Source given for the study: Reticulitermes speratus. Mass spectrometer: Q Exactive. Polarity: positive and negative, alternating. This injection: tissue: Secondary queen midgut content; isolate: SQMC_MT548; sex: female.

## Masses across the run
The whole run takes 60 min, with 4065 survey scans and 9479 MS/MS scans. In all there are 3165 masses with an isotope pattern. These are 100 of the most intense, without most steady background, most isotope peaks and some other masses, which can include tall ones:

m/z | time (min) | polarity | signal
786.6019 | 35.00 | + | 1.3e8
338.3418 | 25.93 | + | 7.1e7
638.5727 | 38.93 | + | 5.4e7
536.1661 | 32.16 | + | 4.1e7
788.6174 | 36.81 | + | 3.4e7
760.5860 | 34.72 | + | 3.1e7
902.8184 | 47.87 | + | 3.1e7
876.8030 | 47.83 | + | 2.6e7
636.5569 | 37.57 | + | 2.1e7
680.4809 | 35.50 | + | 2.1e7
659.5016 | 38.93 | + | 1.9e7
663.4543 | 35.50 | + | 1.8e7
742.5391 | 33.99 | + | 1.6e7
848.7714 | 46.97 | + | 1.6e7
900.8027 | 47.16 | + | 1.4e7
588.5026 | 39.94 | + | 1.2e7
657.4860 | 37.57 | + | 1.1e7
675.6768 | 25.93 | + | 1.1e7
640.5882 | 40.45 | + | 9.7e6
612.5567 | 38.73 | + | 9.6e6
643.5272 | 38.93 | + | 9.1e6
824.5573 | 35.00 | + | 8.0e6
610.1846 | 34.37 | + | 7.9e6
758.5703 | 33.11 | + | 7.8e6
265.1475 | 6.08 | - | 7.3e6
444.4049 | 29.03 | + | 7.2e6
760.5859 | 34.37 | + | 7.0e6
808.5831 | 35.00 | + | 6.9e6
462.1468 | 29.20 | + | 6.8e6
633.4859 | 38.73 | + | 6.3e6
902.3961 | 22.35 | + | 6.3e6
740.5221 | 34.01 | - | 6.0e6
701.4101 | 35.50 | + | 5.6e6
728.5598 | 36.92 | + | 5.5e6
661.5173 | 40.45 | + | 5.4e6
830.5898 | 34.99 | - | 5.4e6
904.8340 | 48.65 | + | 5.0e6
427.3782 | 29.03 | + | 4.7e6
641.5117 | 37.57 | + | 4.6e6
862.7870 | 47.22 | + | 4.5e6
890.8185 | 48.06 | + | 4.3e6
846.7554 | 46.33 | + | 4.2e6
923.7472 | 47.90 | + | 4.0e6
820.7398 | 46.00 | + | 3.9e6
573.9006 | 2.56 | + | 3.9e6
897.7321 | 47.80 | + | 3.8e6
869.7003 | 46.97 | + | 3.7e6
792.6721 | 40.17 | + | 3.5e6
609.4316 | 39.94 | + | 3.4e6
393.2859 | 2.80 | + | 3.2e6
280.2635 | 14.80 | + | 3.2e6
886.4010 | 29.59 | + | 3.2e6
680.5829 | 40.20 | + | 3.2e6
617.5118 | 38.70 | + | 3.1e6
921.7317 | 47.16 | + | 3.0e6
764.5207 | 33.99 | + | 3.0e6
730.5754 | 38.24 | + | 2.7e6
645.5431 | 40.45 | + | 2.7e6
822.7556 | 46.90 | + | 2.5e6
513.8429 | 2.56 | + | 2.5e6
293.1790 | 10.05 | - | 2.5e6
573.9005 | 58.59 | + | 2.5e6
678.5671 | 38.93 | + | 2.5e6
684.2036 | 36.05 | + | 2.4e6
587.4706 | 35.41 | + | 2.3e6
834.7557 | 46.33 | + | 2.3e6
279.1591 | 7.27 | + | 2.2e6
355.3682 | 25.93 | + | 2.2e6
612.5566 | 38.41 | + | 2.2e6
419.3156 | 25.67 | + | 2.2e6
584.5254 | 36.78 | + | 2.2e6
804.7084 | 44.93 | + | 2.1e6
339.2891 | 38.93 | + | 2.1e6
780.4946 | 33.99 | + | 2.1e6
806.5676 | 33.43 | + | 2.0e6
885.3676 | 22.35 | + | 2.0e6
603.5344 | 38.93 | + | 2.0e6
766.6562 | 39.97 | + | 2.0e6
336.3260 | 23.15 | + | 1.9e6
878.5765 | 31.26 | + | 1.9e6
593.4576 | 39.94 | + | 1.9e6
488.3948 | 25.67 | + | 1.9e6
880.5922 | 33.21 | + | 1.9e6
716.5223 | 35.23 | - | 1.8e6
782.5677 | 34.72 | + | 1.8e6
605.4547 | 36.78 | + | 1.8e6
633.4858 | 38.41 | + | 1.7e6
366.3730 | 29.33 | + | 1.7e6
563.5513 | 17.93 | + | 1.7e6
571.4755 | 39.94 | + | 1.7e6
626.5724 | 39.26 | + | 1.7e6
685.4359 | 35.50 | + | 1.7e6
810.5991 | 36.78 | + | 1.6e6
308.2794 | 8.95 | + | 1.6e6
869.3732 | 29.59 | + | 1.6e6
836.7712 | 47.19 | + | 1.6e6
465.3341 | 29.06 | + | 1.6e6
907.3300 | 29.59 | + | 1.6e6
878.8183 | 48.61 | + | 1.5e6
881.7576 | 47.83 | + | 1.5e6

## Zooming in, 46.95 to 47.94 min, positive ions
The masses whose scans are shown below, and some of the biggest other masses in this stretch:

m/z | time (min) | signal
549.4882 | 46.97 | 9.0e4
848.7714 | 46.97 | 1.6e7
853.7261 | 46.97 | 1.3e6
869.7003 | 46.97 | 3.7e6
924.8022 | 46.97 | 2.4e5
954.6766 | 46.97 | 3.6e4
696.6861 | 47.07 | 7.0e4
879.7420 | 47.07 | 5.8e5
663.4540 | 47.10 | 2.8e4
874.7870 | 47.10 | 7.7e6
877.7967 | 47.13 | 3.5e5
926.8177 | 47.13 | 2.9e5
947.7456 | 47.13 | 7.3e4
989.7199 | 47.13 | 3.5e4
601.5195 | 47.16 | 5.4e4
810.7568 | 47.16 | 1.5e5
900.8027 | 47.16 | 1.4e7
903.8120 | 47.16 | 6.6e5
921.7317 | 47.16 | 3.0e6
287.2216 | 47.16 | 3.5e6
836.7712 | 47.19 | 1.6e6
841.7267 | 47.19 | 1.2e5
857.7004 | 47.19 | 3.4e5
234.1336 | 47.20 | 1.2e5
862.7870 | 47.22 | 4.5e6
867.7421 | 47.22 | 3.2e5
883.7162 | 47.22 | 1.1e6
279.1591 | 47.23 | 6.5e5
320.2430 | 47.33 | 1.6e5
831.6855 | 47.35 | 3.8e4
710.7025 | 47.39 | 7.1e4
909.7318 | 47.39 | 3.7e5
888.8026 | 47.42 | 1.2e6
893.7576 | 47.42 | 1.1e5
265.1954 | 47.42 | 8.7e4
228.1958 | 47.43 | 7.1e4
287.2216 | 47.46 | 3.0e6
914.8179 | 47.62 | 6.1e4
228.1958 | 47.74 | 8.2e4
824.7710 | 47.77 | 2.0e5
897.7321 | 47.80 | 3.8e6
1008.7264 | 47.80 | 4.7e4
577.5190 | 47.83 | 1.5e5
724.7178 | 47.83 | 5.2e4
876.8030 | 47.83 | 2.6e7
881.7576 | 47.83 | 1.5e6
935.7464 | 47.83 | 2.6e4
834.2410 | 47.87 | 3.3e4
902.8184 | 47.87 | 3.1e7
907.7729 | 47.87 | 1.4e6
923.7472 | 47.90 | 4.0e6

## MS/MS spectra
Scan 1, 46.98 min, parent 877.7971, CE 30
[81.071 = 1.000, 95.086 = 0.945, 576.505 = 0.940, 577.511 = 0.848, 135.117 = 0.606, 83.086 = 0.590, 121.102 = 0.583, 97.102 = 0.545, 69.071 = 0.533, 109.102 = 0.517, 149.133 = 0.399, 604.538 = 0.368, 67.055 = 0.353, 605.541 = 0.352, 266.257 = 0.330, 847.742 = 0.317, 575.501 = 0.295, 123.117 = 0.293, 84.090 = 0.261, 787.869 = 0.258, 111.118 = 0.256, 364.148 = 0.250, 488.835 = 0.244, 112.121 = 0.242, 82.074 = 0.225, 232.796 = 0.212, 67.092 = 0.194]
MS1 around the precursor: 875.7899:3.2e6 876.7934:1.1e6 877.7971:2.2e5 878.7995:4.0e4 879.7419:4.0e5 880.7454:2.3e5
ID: Ion formula C54H105N2O6+; adduct and structure open. Another ion of the same compound would help confirm this.
Fragment ions: 605.541: C38H71NO4+•; 575.501: C32H67N2O6+; 149.133: C11H17+; 135.117: C10H15+; 123.117: C9H15+; 121.102: C9H13+; 111.118: C8H15+; 109.102: C8H13+; 97.102: C7H13+; 95.086: C7H11+; 83.086: C6H11+; 81.071: C6H9+; 69.071: C5H9+; 67.055: C5H7+

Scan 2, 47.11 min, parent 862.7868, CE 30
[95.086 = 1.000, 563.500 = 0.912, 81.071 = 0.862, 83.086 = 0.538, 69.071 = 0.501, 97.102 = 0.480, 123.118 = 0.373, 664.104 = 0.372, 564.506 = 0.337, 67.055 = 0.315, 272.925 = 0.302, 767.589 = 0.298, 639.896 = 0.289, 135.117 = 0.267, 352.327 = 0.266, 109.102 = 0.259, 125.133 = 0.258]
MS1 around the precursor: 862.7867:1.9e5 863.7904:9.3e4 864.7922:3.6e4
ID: Ion formula probably C54H104NO6+.
Fragment ions: 135.117: C10H15+; 125.133: C9H17+; 123.118: C9H15+; 109.102: C8H13+; 97.102: C7H13+; 95.086: C7H11+; 83.086: C6H11+; 81.071: C6H9+; 69.071: C5H9+; 67.055: C5H7+

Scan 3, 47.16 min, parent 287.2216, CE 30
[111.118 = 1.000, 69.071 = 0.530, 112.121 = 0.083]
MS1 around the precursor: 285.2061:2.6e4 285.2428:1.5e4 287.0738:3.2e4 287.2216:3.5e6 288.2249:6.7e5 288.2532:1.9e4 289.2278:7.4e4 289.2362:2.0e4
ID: Neutral formula C16H30O4 ([M+H]+); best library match 2,2,4-Trimethyl-1,3-pentadienol diisobutyrate, SMILES CC(C)C(=O)OCC(C)(C)C(OC(=O)C(C)C)C(C)C. Belongs to Organic acids and derivatives > Carboxylic acids and derivatives.
Fragment ions: 111.118: C8H15+; 69.071: C5H9+

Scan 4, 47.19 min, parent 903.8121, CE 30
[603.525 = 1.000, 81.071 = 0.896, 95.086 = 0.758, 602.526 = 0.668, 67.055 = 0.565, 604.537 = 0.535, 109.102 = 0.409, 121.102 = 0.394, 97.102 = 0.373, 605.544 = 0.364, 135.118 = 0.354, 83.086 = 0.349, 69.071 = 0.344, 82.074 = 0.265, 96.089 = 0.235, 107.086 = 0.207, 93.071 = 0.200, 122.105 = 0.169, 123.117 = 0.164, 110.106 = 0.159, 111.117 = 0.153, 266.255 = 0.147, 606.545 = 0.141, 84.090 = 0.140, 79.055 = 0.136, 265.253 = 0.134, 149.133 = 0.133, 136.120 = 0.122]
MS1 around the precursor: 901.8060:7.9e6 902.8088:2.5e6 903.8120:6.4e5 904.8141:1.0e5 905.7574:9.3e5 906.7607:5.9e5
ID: Ion formula C56H107N2O6+; adduct and structure open. Another ion of the same compound would help confirm this.
Fragment ions: 603.525: C38H69NO4+•; 265.253: C18H33O+; 149.133: C11H17+; 135.118: C10H15+; 123.117: C9H15+; 121.102: C9H13+; 111.117: C8H15+; 109.102: C8H13+; 107.086: C8H11+; 97.102: C7H13+; 95.086: C7H11+; 93.071: C7H9+; 83.086: C6H11+; 81.071: C6H9+; 79.055: C6H7+; 69.071: C5H9+; 67.055: C5H7+

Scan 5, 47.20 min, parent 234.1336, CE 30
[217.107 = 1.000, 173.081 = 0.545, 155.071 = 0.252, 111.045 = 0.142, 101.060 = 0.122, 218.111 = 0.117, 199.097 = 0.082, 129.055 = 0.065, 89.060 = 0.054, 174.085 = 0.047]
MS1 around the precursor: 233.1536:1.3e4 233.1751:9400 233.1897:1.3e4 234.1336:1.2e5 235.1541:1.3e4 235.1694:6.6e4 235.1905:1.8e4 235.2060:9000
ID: Ion formula C10H20NO5+; adduct and structure open.
Fragment ions: 217.107: C10H17O5+; 199.097: C10H15O4+; 173.081: C8H13O4+; 155.071: C8H11O3+; 129.055: C6H9O3+; 111.045: C6H7O2+; 101.060: C5H9O2+; 89.060: C4H9O2+

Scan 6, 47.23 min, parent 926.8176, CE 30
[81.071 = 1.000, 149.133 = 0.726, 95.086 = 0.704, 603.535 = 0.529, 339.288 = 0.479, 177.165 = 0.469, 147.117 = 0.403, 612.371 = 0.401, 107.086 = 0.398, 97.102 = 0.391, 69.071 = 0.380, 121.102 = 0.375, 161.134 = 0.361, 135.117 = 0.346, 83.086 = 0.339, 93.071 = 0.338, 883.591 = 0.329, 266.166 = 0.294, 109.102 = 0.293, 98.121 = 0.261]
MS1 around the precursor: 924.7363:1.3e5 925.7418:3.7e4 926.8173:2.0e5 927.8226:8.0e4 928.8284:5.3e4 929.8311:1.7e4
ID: C59H108NO6+; most likely C59H104O6 as [M+NH4]+. No structure assigned. Likely class: Glycerolipids.
Fragment ions: 603.535: C39H71O4+; 177.165: C13H21+; 161.134: C12H17+; 149.133: C11H17+; 147.117: C11H15+; 135.117: C10H15+; 121.102: C9H13+; 109.102: C8H13+; 107.086: C8H11+; 97.102: C7H13+; 95.086: C7H11+; 93.071: C7H9+; 83.086: C6H11+; 81.071: C6H9+; 69.071: C5H9+

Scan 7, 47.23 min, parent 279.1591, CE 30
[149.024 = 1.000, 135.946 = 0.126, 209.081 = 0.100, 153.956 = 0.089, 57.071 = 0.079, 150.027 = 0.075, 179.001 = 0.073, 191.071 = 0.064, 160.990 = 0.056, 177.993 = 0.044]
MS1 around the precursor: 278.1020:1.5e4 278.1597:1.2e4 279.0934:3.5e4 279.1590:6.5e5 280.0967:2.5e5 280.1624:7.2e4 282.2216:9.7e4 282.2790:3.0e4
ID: C16H23O4+; most likely C16H22O4 as [M+H]+. No structure assigned. Likely class: Benzene and substituted derivatives.
Fragment ions: 209.081: C11H13O4+; 191.071: C11H11O3+; 149.024: C8H5O3+; 57.071: C4H9+

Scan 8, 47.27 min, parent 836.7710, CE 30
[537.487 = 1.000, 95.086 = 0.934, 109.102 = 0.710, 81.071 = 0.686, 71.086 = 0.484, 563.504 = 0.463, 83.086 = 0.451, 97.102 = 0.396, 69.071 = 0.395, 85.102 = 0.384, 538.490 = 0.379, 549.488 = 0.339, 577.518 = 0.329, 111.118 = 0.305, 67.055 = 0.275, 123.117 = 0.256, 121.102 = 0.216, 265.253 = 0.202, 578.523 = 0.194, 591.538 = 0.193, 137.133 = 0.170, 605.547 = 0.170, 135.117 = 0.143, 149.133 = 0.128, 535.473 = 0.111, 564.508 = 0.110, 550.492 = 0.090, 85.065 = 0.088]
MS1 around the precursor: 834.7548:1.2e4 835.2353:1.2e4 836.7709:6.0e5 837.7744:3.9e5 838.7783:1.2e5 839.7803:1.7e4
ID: triacylglycerol; TG 49:1; C52H98O6; [M+NH4]+.
Fragment ions: 591.538: C38H71O4+; 563.504: C36H67O4+; 549.488: C35H65O4+; 535.473: C34H63O4+; 265.253: C18H33O+; 149.133: C11H17+; 137.133: C10H17+; 135.117: C10H15+; 123.117: C9H15+; 121.102: C9H13+; 111.118: C8H15+; 109.102: C8H13+; 97.102: C7H13+; 95.086: C7H11+; 85.102: C6H13+; 85.065: C5H9O+; 83.086: C6H11+; 81.071: C6H9+; 71.086: C5H11+; 69.071: C5H9+; 67.055: C5H7+

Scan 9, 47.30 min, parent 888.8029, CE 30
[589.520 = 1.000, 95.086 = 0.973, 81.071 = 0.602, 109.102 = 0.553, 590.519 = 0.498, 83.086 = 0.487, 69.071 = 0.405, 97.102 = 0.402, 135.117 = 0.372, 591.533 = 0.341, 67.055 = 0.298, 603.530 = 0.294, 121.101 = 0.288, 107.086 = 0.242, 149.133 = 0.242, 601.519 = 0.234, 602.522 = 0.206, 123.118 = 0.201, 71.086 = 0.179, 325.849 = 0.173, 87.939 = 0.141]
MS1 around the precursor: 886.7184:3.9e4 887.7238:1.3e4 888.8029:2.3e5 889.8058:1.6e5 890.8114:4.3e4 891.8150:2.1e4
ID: Level 3: TG 53:3 | C56H102O6 | [M+NH4]+. Sum composition; the individual chains are not resolved.
Fragment ions: 601.519: C39H69O4+; 589.520: C38H69O4+; 149.133: C11H17+; 135.117: C10H15+; 123.118: C9H15+; 121.101: C9H13+; 109.102: C8H13+; 107.086: C8H11+; 97.102: C7H13+; 95.086: C7H11+; 83.086: C6H11+; 81.071: C6H9+; 71.086: C5H11+; 69.071: C5H9+; 67.055: C5H7+

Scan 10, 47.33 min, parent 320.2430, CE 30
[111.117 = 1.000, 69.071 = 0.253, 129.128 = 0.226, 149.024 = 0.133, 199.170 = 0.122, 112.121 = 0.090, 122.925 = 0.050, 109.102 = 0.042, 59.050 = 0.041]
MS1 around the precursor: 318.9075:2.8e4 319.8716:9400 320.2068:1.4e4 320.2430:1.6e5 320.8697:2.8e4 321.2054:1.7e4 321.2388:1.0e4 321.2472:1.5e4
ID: C16H34NO5+; most likely C16H30O5 as [M+NH4]+. No structure assigned.
Fragment ions: 199.170: C12H23O2+; 129.128: C8H17O+; 111.117: C8H15+; 109.102: C8H13+; 69.071: C5H9+; 59.050: C3H7O+

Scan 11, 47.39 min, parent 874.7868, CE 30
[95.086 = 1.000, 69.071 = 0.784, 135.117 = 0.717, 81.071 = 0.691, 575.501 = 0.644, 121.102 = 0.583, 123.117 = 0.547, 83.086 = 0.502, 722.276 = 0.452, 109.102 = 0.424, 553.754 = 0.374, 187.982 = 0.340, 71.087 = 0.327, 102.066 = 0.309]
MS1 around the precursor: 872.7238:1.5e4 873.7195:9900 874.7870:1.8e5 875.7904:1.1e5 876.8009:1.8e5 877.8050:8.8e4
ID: Ion formula probably C55H104NO6+.
Fragment ions: 135.117: C10H15+; 123.117: C9H15+; 121.102: C9H13+; 109.102: C8H13+; 95.086: C7H11+; 83.086: C6H11+; 81.071: C6H9+; 71.087: C5H11+; 69.071: C5H9+

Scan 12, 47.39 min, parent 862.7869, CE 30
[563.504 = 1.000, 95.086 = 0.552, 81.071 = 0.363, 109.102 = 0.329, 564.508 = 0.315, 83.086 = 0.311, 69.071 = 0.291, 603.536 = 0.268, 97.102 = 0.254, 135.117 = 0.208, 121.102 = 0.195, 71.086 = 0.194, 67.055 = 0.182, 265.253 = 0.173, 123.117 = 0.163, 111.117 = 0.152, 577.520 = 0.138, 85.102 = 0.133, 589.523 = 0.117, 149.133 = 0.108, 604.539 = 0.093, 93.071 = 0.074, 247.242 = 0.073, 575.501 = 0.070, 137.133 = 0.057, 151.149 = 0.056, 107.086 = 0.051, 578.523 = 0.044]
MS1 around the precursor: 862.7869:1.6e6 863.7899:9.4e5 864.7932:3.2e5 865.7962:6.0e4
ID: [M+NH4]+ of TG 51:2, C54H100O6 (rule-based lipid annotation).
Fragment ions: 603.536: C39H71O4+; 577.520: C37H69O4+; 563.504: C36H67O4+; 265.253: C18H33O+; 247.242: C18H31+; 151.149: C11H19+; 149.133: C11H17+; 137.133: C10H17+; 135.117: C10H15+; 123.117: C9H15+; 121.102: C9H13+; 111.117: C8H15+; 109.102: C8H13+; 107.086: C8H11+; 97.102: C7H13+; 95.086: C7H11+; 93.071: C7H9+; 85.102: C6H13+; 83.086: C6H11+; 81.071: C6H9+; 71.086: C5H11+; 69.071: C5H9+; 67.055: C5H7+

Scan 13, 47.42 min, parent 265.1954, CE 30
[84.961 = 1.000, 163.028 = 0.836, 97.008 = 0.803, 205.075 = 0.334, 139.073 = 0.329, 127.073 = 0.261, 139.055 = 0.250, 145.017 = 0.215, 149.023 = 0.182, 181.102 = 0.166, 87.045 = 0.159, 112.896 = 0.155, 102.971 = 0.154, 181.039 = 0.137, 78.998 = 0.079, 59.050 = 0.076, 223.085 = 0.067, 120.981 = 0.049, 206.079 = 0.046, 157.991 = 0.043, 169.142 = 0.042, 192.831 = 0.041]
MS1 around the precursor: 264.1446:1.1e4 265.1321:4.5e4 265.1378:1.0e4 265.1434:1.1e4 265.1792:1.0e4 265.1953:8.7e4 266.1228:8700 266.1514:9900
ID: Unknown.

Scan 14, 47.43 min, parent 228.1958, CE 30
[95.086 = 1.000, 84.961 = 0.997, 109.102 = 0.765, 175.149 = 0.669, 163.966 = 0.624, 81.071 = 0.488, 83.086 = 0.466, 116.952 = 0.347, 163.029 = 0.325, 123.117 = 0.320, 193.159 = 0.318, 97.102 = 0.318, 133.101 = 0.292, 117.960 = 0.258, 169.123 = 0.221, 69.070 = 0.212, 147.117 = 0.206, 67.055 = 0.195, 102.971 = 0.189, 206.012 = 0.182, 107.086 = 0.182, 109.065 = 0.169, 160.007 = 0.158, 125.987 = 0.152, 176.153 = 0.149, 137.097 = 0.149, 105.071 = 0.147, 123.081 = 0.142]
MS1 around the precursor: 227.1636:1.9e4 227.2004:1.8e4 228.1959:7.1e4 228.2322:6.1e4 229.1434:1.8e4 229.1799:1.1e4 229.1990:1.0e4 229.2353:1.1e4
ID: Ion formula C13H26NO2+; adduct and structure open.
Fragment ions: 193.159: C13H21O+; 175.149: C13H19+; 169.123: C10H17O2+; 147.117: C11H15+; 133.101: C10H13+; 123.117: C9H15+; 123.081: C8H11O+; 109.102: C8H13+; 109.065: C7H9O+; 107.086: C8H11+; 105.071: C8H9+; 97.102: C7H13+; 95.086: C7H11+; 83.086: C6H11+; 81.071: C6H9+; 69.070: C5H9+; 67.055: C5H7+

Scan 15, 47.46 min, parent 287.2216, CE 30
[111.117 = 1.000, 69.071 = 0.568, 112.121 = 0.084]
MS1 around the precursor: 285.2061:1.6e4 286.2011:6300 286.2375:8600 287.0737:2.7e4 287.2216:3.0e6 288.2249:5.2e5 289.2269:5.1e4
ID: C16H30O4, seen as [M+H]+. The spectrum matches 2,2,4-Trimethyl-1,3-pentadienol diisobutyrate, CC(C)C(=O)OCC(C)(C)C(OC(=O)C(C)C)C(C)C (MSI level 2). Stereochemistry is not determined. Class: Carboxylic acids and derivatives.
Fragment ions: 111.117: C8H15+; 69.071: C5H9+

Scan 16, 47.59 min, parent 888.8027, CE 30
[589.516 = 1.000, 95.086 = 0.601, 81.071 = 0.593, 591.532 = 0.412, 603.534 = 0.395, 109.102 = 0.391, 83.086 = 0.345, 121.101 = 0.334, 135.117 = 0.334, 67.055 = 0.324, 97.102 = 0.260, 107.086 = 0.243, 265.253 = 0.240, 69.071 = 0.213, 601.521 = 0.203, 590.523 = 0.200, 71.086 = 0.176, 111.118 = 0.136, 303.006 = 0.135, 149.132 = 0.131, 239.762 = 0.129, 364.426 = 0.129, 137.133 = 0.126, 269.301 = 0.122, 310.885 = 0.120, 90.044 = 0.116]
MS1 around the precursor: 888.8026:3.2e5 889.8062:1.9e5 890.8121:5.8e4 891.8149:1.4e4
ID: Ion formula C56H106NO6+; adduct and structure open. Likely class: Glycerolipids.
Fragment ions: 601.521: C39H69O4+; 265.253: C18H33O+; 137.133: C10H17+; 135.117: C10H15+; 121.101: C9H13+; 111.118: C8H15+; 109.102: C8H13+; 107.086: C8H11+; 97.102: C7H13+; 95.086: C7H11+; 83.086: C6H11+; 81.071: C6H9+; 71.086: C5H11+; 69.071: C5H9+; 67.055: C5H7+

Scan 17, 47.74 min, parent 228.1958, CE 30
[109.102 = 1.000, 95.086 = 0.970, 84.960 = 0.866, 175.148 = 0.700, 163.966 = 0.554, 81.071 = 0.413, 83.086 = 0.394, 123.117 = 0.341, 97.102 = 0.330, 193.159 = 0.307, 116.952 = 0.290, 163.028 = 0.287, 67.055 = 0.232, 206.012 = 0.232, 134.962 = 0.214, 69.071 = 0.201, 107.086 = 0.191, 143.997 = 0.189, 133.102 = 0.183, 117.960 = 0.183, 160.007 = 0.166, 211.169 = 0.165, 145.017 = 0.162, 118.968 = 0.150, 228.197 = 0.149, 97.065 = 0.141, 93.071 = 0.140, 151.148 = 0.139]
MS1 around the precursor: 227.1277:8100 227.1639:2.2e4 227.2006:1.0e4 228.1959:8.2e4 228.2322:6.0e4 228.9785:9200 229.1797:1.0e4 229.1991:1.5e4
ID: Ion formula C13H26NO2+; adduct and structure open. Likely class: Carboxylic acids and derivatives.
Fragment ions: 228.197: precursor; 211.169: C13H23O2+; 193.159: C13H21O+; 175.148: C13H19+; 151.148: C11H19+; 133.102: C10H13+; 123.117: C9H15+; 109.102: C8H13+; 107.086: C8H11+; 97.102: C7H13+; 97.065: C6H9O+; 95.086: C7H11+; 93.071: C7H9+; 83.086: C6H11+; 81.071: C6H9+; 69.071: C5H9+; 67.055: C5H7+

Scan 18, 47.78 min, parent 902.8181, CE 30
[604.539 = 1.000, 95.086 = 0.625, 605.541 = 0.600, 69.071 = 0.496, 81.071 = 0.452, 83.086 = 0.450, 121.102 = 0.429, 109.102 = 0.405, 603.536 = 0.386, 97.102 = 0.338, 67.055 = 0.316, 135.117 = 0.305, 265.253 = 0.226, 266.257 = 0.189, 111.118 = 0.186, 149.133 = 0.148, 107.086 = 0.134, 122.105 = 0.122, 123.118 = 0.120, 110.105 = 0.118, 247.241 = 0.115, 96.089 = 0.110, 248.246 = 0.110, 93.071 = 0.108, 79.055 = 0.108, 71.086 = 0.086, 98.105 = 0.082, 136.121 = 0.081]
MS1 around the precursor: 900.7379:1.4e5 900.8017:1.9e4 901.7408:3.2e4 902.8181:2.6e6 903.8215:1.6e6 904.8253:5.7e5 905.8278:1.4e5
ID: Lipid: TG 54:3 (C57H104O6, [M+NH4]+).
Fragment ions: 603.536: C39H71O4+; 265.253: C18H33O+; 149.133: C11H17+; 135.117: C10H15+; 123.118: C9H15+; 121.102: C9H13+; 111.118: C8H15+; 109.102: C8H13+; 107.086: C8H11+; 97.102: C7H13+; 95.086: C7H11+; 93.071: C7H9+; 83.086: C6H11+; 81.071: C6H9+; 79.055: C6H7+; 71.086: C5H11+; 69.071: C5H9+; 67.055: C5H7+

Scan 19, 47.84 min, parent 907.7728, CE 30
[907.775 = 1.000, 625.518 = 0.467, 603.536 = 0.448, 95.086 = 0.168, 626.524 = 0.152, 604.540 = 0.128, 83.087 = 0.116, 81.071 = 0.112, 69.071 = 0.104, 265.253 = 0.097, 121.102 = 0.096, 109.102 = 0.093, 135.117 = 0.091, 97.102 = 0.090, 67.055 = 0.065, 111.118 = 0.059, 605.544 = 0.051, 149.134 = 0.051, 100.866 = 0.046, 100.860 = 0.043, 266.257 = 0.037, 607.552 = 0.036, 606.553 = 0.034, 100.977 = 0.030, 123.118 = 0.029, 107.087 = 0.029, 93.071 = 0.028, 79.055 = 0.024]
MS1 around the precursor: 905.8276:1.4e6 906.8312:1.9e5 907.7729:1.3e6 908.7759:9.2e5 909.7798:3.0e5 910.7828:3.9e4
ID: Comes out with scan 18, and together they fit one molecule, C57H104O6, as [M+NH4]+ there and [M+Na]+ here. [M+Na]+ of C57H104O6. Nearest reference: TG 54:3; the fit is partial. Only the total of carbons and double bonds is known. (triacylglycerol).
Fragment ions: 907.775: precursor; 625.518: C39H70NaO4+; 603.536: C39H71O4+; 265.253: C18H33O+; 149.134: C11H17+; 135.117: C10H15+; 123.118: C9H15+; 121.102: C9H13+; 111.118: C8H15+; 109.102: C8H13+; 107.087: C8H11+; 97.102: C7H13+; 95.086: C7H11+; 93.071: C7H9+; 83.087: C6H11+; 81.071: C6H9+; 69.071: C5H9+

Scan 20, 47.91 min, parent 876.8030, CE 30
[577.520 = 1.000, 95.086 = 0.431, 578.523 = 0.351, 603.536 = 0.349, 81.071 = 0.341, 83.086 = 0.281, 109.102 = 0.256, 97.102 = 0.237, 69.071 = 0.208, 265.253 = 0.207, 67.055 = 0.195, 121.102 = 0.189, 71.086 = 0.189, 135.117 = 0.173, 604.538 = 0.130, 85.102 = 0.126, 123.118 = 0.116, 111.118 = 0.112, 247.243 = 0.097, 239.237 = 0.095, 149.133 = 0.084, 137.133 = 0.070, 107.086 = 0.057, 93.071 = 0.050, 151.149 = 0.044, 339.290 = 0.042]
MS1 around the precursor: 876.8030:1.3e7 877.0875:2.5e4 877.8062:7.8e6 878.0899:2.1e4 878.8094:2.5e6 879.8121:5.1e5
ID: triacylglycerol; TG 52:2; C55H102O6; [M+NH4]+.
Fragment ions: 603.536: C39H71O4+; 577.520: C37H69O4+; 339.290: C21H39O3+; 265.253: C18H33O+; 247.243: C18H31+; 239.237: C16H31O+; 151.149: C11H19+; 149.133: C11H17+; 137.133: C10H17+; 135.117: C10H15+; 123.118: C9H15+; 121.102: C9H13+; 111.118: C8H15+; 109.102: C8H13+; 107.086: C8H11+; 97.102: C7H13+; 95.086: C7H11+; 93.071: C7H9+; 85.102: C6H13+; 83.086: C6H11+; 81.071: C6H9+; 71.086: C5H11+; 69.071: C5H9+; 67.055: C5H7+

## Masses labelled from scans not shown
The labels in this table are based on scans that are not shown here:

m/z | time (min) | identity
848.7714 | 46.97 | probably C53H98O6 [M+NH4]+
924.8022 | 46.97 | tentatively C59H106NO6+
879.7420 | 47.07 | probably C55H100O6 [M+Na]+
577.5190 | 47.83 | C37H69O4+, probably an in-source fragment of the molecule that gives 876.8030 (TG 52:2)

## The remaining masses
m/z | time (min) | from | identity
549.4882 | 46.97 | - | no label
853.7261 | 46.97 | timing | probably [M+Na]+ of the molecule that gives 848.7714 (C53H98O6)
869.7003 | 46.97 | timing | probably [M+K]+ of the molecule that gives 848.7714 (C53H98O6)
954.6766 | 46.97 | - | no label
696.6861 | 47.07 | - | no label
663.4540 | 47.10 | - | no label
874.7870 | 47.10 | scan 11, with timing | probably [M+NH4]+ of the molecule that gives 879.7420 (C55H100O6)
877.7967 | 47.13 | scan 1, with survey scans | probably an isotope peak of 874.7870, and not the ion that its scan alone suggests
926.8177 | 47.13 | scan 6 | probably C59H104O6 [M+NH4]+
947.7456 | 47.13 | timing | probably [M+K]+ of the molecule that gives 926.8177 (C59H104O6)
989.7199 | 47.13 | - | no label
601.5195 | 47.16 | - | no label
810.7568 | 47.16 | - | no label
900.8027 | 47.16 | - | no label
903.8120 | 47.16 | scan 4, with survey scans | probably an isotope peak of 900.8027, and not the ion that its scan alone suggests
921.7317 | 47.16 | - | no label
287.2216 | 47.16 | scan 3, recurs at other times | putatively 2,2,4-Trimethyl-1,3-pentadienol diisobutyrate, C16H30O4 [M+H]+, usually a lab contaminant (perhaps background, or a peak's tail)
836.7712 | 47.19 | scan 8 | TG 49:1, C52H98O6 [M+NH4]+
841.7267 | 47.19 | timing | probably [M+Na]+ of the molecule that gives 836.7712 (TG 49:1)
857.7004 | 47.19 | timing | probably [M+K]+ of the molecule that gives 836.7712 (TG 49:1)
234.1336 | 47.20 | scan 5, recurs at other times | C10H20NO5+ (perhaps background, or a peak's tail)
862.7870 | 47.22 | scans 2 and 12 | TG 51:2, C54H100O6 [M+NH4]+
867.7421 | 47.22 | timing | probably [M+Na]+ of the molecule that gives 862.7870 (TG 51:2)
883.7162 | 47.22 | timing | probably [M+K]+ of the molecule that gives 862.7870 (TG 51:2)
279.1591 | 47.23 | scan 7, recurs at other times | probably C16H22O4 [M+H]+ (perhaps background, or a peak's tail)
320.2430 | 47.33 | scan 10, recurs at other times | probably C16H30O5 [M+NH4]+ (perhaps background, or a peak's tail)
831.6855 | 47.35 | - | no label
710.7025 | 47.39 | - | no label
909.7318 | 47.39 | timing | probably [M+K]+ of the molecule that gives 888.8026 (TG 53:3)
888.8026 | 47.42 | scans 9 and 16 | TG 53:3, C56H102O6 [M+NH4]+
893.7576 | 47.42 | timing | probably [M+Na]+ of the molecule that gives 888.8026 (TG 53:3)
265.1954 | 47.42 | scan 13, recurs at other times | no label (perhaps background, or a peak's tail)
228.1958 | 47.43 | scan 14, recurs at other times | C13H26NO2+ (perhaps background, or a peak's tail)
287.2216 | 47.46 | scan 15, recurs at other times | putatively 2,2,4-Trimethyl-1,3-pentadienol diisobutyrate, C16H30O4 [M+H]+, usually a lab contaminant (perhaps background, or a peak's tail)
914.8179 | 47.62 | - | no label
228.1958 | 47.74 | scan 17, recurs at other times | C13H26NO2+ (perhaps background, or a peak's tail)
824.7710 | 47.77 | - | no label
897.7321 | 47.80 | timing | probably [M+K]+ of the molecule that gives 876.8030 (TG 52:2)
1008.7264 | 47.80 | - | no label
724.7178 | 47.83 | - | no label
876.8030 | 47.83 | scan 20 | TG 52:2, C55H102O6 [M+NH4]+
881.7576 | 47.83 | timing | probably [M+Na]+ of the molecule that gives 876.8030 (TG 52:2)
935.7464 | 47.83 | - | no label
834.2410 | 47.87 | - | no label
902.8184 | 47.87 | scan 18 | TG 54:3, C57H104O6 [M+NH4]+
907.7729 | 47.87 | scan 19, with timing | probably [M+Na]+ of the molecule that gives 902.8184 (TG 54:3)
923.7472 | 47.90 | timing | probably [M+K]+ of the molecule that gives 902.8184 (TG 54:3)

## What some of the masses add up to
- At 46.97 min, 3 masses probably come from one molecule, C53H98O6: 848.7714 [M+NH4]+, 853.7261 [M+Na]+ and 869.7003 [M+K]+.
- At 47.07 min, 2 masses probably come from one molecule, C55H100O6: 879.7420 [M+Na]+ and 874.7870 [M+NH4]+.
- At 47.13 min, 2 masses probably come from one molecule, C59H104O6: 926.8177 [M+NH4]+ and 947.7456 [M+K]+.
- At 47.19 min, 3 masses probably come from one molecule, TG 49:1 (C52H98O6): 836.7712 [M+NH4]+, 841.7267 [M+Na]+ and 857.7004 [M+K]+.
- At 47.22 min, 3 masses probably come from one molecule, TG 51:2 (C54H100O6): 862.7870 [M+NH4]+, 867.7421 [M+Na]+ and 883.7162 [M+K]+.
- At 47.42 min, 3 masses probably come from one molecule, TG 53:3 (C56H102O6): 888.8026 [M+NH4]+, 893.7576 [M+Na]+ and 909.7318 [M+K]+.
- At 47.83 min, 4 masses probably come from one molecule, TG 52:2 (C55H102O6): 876.8030 [M+NH4]+, 881.7576 [M+Na]+, 897.7321 [M+K]+ and 577.5190 fragment.
- At 47.87 min, 3 masses probably come from one molecule, TG 54:3 (C57H104O6): 902.8184 [M+NH4]+, 907.7729 [M+Na]+ and 923.7472 [M+K]+.